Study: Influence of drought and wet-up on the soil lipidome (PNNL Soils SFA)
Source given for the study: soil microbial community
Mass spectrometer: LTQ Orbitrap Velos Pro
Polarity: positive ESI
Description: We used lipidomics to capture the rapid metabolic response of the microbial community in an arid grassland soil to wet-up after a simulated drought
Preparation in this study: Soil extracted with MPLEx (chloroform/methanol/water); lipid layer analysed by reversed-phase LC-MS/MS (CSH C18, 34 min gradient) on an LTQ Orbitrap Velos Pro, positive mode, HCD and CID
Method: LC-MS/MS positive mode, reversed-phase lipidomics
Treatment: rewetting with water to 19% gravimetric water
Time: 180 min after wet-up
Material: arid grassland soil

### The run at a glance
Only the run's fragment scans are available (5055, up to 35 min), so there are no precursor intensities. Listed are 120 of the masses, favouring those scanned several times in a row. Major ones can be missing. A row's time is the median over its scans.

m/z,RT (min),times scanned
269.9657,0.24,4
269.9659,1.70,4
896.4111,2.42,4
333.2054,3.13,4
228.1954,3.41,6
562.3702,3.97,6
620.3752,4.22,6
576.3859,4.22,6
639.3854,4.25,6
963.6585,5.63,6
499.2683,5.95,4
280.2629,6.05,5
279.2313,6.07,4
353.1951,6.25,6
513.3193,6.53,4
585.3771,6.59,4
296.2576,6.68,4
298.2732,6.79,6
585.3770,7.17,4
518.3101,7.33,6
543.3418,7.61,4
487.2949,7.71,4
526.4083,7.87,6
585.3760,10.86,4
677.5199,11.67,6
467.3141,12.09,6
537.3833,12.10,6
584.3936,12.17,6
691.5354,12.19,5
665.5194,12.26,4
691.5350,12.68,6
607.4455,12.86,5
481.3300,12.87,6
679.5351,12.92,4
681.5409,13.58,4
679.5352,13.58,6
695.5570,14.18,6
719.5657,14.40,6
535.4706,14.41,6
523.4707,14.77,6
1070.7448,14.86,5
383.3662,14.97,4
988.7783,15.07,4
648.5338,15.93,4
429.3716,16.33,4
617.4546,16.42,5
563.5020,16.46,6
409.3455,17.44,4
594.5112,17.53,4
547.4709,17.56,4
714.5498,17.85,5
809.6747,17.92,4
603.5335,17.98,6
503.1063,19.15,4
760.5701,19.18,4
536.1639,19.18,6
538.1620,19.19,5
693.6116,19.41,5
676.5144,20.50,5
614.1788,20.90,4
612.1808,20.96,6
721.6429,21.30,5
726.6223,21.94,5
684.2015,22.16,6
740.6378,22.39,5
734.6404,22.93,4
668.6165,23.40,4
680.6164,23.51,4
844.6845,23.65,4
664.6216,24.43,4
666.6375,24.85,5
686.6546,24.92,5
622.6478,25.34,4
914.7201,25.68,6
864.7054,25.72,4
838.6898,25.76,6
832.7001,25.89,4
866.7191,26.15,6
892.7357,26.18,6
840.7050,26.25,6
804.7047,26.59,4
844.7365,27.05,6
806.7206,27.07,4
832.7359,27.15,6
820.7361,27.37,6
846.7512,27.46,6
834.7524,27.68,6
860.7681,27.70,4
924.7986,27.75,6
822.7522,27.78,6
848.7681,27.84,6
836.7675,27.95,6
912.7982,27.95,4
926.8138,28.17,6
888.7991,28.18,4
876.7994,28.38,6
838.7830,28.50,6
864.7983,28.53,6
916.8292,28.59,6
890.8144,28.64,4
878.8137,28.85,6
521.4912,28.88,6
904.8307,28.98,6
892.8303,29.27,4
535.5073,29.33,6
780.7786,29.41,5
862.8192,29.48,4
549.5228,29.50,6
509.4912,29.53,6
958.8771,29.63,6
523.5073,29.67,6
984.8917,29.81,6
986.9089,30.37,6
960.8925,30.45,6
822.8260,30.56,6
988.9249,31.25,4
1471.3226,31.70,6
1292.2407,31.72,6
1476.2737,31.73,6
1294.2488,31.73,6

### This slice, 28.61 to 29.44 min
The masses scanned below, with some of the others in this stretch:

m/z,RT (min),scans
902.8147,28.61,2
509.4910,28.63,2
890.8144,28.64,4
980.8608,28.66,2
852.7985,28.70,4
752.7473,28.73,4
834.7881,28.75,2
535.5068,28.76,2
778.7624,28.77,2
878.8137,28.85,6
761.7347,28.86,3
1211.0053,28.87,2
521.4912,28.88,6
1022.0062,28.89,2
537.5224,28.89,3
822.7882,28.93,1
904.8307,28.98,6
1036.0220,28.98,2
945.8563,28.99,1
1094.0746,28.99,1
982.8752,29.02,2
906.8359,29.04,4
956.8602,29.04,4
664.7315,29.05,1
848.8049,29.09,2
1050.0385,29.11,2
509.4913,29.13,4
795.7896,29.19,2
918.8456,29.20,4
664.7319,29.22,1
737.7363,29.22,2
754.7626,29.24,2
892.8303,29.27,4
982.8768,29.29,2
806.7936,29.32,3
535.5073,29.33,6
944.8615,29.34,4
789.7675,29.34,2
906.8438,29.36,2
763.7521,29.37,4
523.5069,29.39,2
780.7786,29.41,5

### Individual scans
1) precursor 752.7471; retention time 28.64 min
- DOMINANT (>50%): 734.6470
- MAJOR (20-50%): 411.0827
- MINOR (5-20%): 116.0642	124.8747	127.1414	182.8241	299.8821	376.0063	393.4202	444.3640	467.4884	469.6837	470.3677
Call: Tentative composition C48H98NO4+. A better scan would help confirm this.

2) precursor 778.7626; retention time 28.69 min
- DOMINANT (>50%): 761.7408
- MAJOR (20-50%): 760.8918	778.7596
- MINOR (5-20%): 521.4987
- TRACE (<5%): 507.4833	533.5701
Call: Tentative composition C50H100NO4+. A better scan would help confirm this.

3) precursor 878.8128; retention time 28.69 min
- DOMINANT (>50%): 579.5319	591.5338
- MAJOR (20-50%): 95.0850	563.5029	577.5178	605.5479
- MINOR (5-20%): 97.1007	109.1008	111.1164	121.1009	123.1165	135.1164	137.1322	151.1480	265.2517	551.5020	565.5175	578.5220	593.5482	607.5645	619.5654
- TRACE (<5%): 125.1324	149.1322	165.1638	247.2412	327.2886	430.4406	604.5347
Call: triacylglycerol; TG 52:1; C55H104O6; [M+NH4]+.
Assigned peaks: 95.0850 C7H11+; 97.1007 C7H13+; 109.1008 C8H13+; 111.1164 C8H15+; 121.1009 C9H13+; 123.1165 C9H15+; 135.1164 C10H15+; 137.1322 C10H17+; 151.1480 C11H19+; 265.2517 C18H33O+; 327.2886 C20H39O3+; 551.5020 C35H67O4+; 563.5029 C36H67O4+; 565.5175 C36H69O4+; 577.5178 C37H69O4+; 579.5319 C37H71O4+; 591.5338 C38H71O4+; 593.5482 C38H73O4+; 605.5479 C39H73O4+; 607.5645 C39H75O4+; 619.5654 C40H75O4+

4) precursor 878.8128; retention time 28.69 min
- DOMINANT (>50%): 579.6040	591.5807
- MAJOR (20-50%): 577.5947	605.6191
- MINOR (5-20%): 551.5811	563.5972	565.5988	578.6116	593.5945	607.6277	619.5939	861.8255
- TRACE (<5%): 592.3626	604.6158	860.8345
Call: Tentative composition C55H108NO6+.

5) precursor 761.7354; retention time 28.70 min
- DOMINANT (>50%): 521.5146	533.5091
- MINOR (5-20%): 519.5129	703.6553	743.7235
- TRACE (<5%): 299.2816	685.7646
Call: Tentative composition C50H97O4+. A better scan would help confirm this. Much of the strong signal is not assigned to this ion.

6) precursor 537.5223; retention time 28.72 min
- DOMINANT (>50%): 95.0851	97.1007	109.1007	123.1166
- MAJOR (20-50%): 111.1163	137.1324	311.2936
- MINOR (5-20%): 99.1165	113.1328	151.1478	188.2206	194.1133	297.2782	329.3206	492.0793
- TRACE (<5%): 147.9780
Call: Best formula C35H68O3 as [M+H]+; not identified further.
Assigned peaks: 95.0851 C7H11+; 97.1007 C7H13+; 99.1165 C7H15+; 109.1007 C8H13+; 111.1163 C8H15+; 113.1328 C8H17+; 123.1166 C9H15+; 137.1324 C10H17+; 151.1478 C11H19+; 297.2782 C19H37O2+; 311.2936 C20H39O2+

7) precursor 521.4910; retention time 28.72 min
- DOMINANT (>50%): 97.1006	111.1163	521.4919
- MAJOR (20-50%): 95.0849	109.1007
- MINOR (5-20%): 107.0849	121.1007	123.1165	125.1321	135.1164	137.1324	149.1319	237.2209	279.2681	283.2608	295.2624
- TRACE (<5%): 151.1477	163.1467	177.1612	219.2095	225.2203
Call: Tentative formulas, best first: C34H65O3+ 0.87. Under C34H65O3+: assigned product ions: 295.2624 C19H35O2+, 279.2681 C19H35O+, 237.2209 C16H29O+, 225.2203 C15H29O+, 149.1319 C11H17+, 137.1324 C10H17+, 135.1164 C10H15+, 125.1321 C9H17+, 123.1165 C9H15+, 121.1007 C9H13+, 111.1163 C8H15+, 109.1007 C8H13+, 107.0849 C8H11+, 97.1006 C7H13+, 95.0849 C7H11+.

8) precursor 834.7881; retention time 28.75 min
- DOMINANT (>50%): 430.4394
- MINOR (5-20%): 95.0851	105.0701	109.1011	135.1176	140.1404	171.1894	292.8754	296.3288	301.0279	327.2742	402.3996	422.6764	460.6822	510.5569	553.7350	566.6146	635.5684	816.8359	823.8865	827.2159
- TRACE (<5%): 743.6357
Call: Tentative composition C53H104NO5+. Estimated probability 0.83.
Assigned peaks: 95.0851 C7H11+; 105.0701 C8H9+; 109.1011 C8H13+; 430.4394 C30H56N+

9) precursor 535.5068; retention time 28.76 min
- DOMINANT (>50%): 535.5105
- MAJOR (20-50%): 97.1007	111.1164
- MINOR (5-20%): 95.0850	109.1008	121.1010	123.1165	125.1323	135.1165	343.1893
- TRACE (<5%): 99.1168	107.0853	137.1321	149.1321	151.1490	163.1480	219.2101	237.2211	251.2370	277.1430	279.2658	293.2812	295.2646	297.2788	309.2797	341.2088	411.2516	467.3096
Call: Tentative formulas, best first: C35H67O3+ 0.78. Under C35H67O3+: peaks explained: 297.2788 C19H37O2+, 251.2370 C17H31O+, 237.2211 C16H29O+, 219.2101 C16H27+, 163.1480 C12H19+, 149.1321 C11H17+, 137.1321 C10H17+, 135.1165 C10H15+, 125.1323 C9H17+, 123.1165 C9H15+, 121.1010 C9H13+, 111.1164 C8H15+, 109.1008 C8H13+, 107.0853 C8H11+, 99.1168 C7H15+, 97.1007 C7H13+, 95.0850 C7H11+.

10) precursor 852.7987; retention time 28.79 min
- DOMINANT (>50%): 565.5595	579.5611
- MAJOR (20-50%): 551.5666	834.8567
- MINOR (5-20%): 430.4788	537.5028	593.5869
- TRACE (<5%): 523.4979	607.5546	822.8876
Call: Tentative composition C53H106NO6+.

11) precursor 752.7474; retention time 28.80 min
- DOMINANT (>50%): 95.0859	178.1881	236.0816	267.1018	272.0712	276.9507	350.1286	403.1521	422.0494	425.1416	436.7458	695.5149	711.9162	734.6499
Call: Tentative composition C48H98NO4+. A better scan would help confirm this.

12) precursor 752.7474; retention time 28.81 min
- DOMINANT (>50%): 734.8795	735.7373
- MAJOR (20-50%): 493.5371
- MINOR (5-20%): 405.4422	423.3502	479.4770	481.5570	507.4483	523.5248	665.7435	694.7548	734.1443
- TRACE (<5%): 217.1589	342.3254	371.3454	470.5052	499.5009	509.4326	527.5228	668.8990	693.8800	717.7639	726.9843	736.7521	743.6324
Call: Tentative composition C48H98NO4+. A better scan would help confirm this.

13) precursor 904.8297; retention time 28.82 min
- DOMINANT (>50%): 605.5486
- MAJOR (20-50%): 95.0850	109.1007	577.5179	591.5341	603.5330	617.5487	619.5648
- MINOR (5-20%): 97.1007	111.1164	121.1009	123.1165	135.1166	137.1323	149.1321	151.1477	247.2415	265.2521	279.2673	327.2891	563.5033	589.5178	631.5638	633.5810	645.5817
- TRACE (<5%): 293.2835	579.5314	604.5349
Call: Level 3: TG 54:2 | C57H106O6 | [M+NH4]+.
Assigned peaks: 95.0850 C7H11+; 97.1007 C7H13+; 109.1007 C8H13+; 111.1164 C8H15+; 121.1009 C9H13+; 123.1165 C9H15+; 135.1166 C10H15+; 137.1323 C10H17+; 149.1321 C11H17+; 151.1477 C11H19+; 247.2415 C18H31+; 265.2521 C18H33O+; 279.2673 C19H35O+; 293.2835 C20H37O+; 327.2891 C20H39O3+; 563.5033 C36H67O4+; 577.5179 C37H69O4+; 579.5314 C37H71O4+; 589.5178 C38H69O4+; 591.5341 C38H71O4+; 603.5330 C39H71O4+; 605.5486 C39H73O4+; 617.5487 C40H73O4+; 619.5648 C40H75O4+; 631.5638 C41H75O4+; 633.5810 C41H77O4+; 645.5817 C42H77O4+

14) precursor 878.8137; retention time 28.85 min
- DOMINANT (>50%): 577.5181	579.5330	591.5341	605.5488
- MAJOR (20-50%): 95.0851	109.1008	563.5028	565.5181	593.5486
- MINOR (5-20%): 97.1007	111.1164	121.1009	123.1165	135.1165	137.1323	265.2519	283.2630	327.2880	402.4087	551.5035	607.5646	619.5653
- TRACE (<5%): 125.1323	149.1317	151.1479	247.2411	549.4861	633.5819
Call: triacylglycerol; TG 52:1; C55H104O6; [M+NH4]+.
Assigned peaks: 95.0851 C7H11+; 97.1007 C7H13+; 109.1008 C8H13+; 111.1164 C8H15+; 121.1009 C9H13+; 123.1165 C9H15+; 135.1165 C10H15+; 137.1323 C10H17+; 149.1317 C11H17+; 151.1479 C11H19+; 265.2519 C18H33O+; 283.2630 C18H35O2+; 327.2880 C20H39O3+; 402.4087 C28H52N+; 549.4861 C35H65O4+; 551.5035 C35H67O4+; 563.5028 C36H67O4+; 565.5181 C36H69O4+; 577.5181 C37H69O4+; 579.5330 C37H71O4+; 591.5341 C38H71O4+; 593.5486 C38H73O4+; 605.5488 C39H73O4+; 607.5646 C39H75O4+; 619.5653 C40H75O4+

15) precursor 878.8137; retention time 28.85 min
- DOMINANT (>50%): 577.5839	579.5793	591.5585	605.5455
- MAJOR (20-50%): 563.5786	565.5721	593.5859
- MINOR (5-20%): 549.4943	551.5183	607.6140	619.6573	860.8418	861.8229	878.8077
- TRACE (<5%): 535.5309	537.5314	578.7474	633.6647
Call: Ion formula C55H108NO6+; adduct and structure open.

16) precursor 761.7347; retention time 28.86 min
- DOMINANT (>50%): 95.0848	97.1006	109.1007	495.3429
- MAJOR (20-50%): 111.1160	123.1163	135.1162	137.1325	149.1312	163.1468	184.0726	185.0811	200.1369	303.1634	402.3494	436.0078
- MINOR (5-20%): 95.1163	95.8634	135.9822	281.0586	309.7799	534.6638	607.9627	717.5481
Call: By mass alone: 137.1325 C10H17+, 135.1162 C10H15+, 123.1163 C9H15+, 111.1160 C8H15+, 109.1007 C8H13+, 97.1006 C7H13+, 95.0848 C7H11+.

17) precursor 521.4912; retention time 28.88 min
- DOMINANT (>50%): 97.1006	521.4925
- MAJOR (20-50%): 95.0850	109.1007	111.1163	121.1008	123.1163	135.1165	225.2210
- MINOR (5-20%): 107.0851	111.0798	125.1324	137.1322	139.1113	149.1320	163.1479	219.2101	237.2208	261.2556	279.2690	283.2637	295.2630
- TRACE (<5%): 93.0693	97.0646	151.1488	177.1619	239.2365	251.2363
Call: Tentative formulas, best first: C34H65O3+ 0.87. Under C34H65O3+: fragments: 295.2630 C19H35O2+, 239.2365 C16H31O+, 237.2208 C16H29O+, 225.2210 C15H29O+, 219.2101 C16H27+, 163.1479 C12H19+, 149.1320 C11H17+, 139.1113 C9H15O+, 137.1322 C10H17+, 135.1165 C10H15+, 125.1324 C9H17+, 123.1163 C9H15+, 121.1008 C9H13+, 111.1163 C8H15+, 111.0798 C7H11O+, 109.1007 C8H13+, 107.0851 C8H11+, 97.1006 C7H13+, 97.0646 C6H9O+, 95.0850 C7H11+.

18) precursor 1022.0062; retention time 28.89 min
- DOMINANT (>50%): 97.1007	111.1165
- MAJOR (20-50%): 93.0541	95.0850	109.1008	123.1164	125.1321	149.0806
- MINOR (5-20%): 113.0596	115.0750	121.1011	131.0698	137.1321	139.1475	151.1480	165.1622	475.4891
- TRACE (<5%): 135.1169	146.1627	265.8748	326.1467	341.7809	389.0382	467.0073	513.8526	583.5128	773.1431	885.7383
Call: Tentatively CC1CCCCCCCCCCCCOCC(CO)OCCCCCCCCCCCCC(C)CCC(C)CCCCCCCCCCCCOCC(CO)OCCCCCCCCCCCCC(C)CC1 (C66H132O6, [M+H]+). Estimated probability 0.51.
Assigned peaks: 93.0541 C3H9O3+; 95.0850 C7H11+; 97.1007 C7H13+; 109.1008 C8H13+; 111.1165 C8H15+; 113.0596 C6H9O2+; 115.0750 C6H11O2+; 121.1011 C9H13+; 123.1164 C9H15+; 125.1321 C9H17+; 131.0698 C6H11O3+; 135.1169 C10H15+; 137.1321 C10H17+; 139.1475 C10H19+; 149.0806 C6H13O4+; 151.1480 C11H19+
Chance of each structure for C66H132O6 [M+H]+: CC1CCCCCCCCCCCCOCC(CO)OCCCCCCCCCCCCC(C)CCC(C)CCCCCCCCCCCCOCC(CO)OCCCCCCCCCCCCC(C)CC1 (51%); other (49%)

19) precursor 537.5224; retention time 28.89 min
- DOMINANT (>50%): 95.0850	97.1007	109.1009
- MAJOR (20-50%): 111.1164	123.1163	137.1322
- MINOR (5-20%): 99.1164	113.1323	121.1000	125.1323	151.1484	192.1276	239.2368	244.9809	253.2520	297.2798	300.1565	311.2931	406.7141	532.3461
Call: Tentative composition C35H69O3+. A better scan would help confirm this. Estimated probability 0.68.
Assigned peaks: 95.0850 C7H11+; 97.1007 C7H13+; 99.1164 C7H15+; 109.1009 C8H13+; 111.1164 C8H15+; 113.1323 C8H17+; 121.1000 C9H13+; 123.1163 C9H15+; 125.1323 C9H17+; 137.1322 C10H17+; 151.1484 C11H19+; 239.2368 C16H31O+; 253.2520 C17H33O+; 311.2931 C20H39O2+

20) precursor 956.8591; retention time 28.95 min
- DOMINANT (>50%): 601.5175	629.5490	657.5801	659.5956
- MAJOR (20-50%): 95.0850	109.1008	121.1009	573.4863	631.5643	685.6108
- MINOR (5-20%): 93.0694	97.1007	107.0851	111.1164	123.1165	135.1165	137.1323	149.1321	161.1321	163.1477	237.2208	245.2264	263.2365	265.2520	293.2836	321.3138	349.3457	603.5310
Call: [M+NH4]+ of TG 58:4, C61H110O6 (rule-based lipid annotation).
Assigned peaks: 93.0694 C7H9+; 95.0850 C7H11+; 97.1007 C7H13+; 107.0851 C8H11+; 109.1008 C8H13+; 111.1164 C8H15+; 121.1009 C9H13+; 123.1165 C9H15+; 135.1165 C10H15+; 137.1323 C10H17+; 149.1321 C11H17+; 161.1321 C12H17+; 163.1477 C12H19+; 237.2208 C16H29O+; 245.2264 C18H29+; 263.2365 C18H31O+; 265.2520 C18H33O+; 293.2836 C20H37O+; 321.3138 C22H41O+; 349.3457 C24H45O+; 573.4863 C37H65O4+; 601.5175 C39H69O4+; 603.5310 C39H71O4+; 629.5490 C41H73O4+; 631.5643 C41H75O4+; 657.5801 C43H77O4+; 659.5956 C43H79O4+; 685.6108 C45H81O4+

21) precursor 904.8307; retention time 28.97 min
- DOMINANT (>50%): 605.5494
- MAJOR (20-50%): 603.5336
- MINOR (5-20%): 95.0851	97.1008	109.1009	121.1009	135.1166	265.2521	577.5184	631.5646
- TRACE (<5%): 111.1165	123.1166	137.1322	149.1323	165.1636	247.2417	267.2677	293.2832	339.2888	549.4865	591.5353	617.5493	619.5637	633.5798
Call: Level 3: TG 54:2 | C57H106O6 | [M+NH4]+.
Assigned peaks: 95.0851 C7H11+; 97.1008 C7H13+; 109.1009 C8H13+; 121.1009 C9H13+; 123.1166 C9H15+; 135.1166 C10H15+; 247.2417 C18H31+; 265.2521 C18H33O+; 577.5184 C37H69O4+; 603.5336 C39H71O4+; 605.5494 C39H73O4+; 631.5646 C41H75O4+; 633.5798 C41H77O4+

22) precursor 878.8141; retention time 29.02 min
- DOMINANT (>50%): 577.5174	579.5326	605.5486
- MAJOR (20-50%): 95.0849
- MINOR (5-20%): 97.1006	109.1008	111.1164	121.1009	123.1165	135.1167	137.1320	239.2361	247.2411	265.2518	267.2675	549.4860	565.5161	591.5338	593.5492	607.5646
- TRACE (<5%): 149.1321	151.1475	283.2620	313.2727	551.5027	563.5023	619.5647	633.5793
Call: [M+NH4]+ of TG 52:1, C55H104O6 (rule-based lipid annotation). Sum composition; the individual chains are not resolved.
Assigned peaks: 95.0849 C7H11+; 97.1006 C7H13+; 109.1008 C8H13+; 111.1164 C8H15+; 121.1009 C9H13+; 123.1165 C9H15+; 135.1167 C10H15+; 137.1320 C10H17+; 239.2361 C16H31O+; 247.2411 C18H31+; 265.2518 C18H33O+; 267.2675 C18H35O+; 549.4860 C35H65O4+; 551.5027 C35H67O4+; 565.5161 C36H69O4+; 577.5174 C37H69O4+; 579.5326 C37H71O4+; 591.5338 C38H71O4+; 593.5492 C38H73O4+; 605.5486 C39H73O4+; 607.5646 C39H75O4+; 619.5647 C40H75O4+

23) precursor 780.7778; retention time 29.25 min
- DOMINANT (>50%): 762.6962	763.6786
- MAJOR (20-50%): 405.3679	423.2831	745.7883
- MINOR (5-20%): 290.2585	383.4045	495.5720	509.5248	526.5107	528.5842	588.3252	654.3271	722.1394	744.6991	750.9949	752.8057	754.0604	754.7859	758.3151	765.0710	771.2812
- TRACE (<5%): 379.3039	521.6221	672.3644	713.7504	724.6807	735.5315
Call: Tentative composition C50H102NO4+. A better scan would help confirm this.

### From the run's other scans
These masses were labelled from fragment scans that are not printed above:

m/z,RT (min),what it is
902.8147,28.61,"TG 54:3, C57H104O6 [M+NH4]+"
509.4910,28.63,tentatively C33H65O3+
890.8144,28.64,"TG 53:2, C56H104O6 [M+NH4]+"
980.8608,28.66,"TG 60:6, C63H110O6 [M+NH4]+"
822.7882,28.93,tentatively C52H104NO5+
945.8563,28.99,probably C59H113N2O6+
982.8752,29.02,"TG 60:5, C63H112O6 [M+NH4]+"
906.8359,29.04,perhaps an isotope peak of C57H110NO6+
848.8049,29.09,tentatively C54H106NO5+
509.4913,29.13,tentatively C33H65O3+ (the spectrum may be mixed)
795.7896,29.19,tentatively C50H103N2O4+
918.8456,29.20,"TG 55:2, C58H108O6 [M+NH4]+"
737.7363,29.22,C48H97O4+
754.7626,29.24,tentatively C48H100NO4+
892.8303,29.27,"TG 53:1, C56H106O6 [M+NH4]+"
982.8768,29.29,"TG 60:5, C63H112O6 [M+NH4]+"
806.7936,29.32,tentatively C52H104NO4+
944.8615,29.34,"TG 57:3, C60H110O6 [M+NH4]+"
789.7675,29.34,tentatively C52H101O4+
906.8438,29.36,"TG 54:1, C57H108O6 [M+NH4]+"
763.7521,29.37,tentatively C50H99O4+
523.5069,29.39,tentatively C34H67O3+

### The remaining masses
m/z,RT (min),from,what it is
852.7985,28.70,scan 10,tentatively C53H106NO6+
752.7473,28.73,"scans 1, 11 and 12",tentatively C48H98NO4+
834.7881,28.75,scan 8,tentatively C53H104NO5+
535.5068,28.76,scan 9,unlabelled
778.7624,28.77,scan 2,tentatively C50H100NO4+
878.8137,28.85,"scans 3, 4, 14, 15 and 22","TG 52:1, C55H104O6 [M+NH4]+"
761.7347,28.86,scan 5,tentatively C50H97O4+ (the spectrum may be mixed)
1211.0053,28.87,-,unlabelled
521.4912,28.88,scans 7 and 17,unlabelled
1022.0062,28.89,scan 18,"tentatively CC1CCCCCCCCCCCCOCC(CO)OCCCCCCCCCCCCC(C)CCC(C)CCCCCCCCCCCCOCC(CO)OCCCCCCCCCCCCC(C)CC1, C66H132O6 [M+H]+"
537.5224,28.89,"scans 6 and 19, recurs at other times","probably C35H68O3 [M+H]+ (perhaps background, or a peak's tail)"
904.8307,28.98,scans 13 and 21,"TG 54:2, C57H106O6 [M+NH4]+"
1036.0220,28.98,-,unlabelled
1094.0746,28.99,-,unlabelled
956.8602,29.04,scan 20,"TG 58:4, C61H110O6 [M+NH4]+"
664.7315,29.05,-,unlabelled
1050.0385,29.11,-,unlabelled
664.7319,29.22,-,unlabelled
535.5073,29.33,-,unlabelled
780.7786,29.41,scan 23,tentatively C50H102NO4+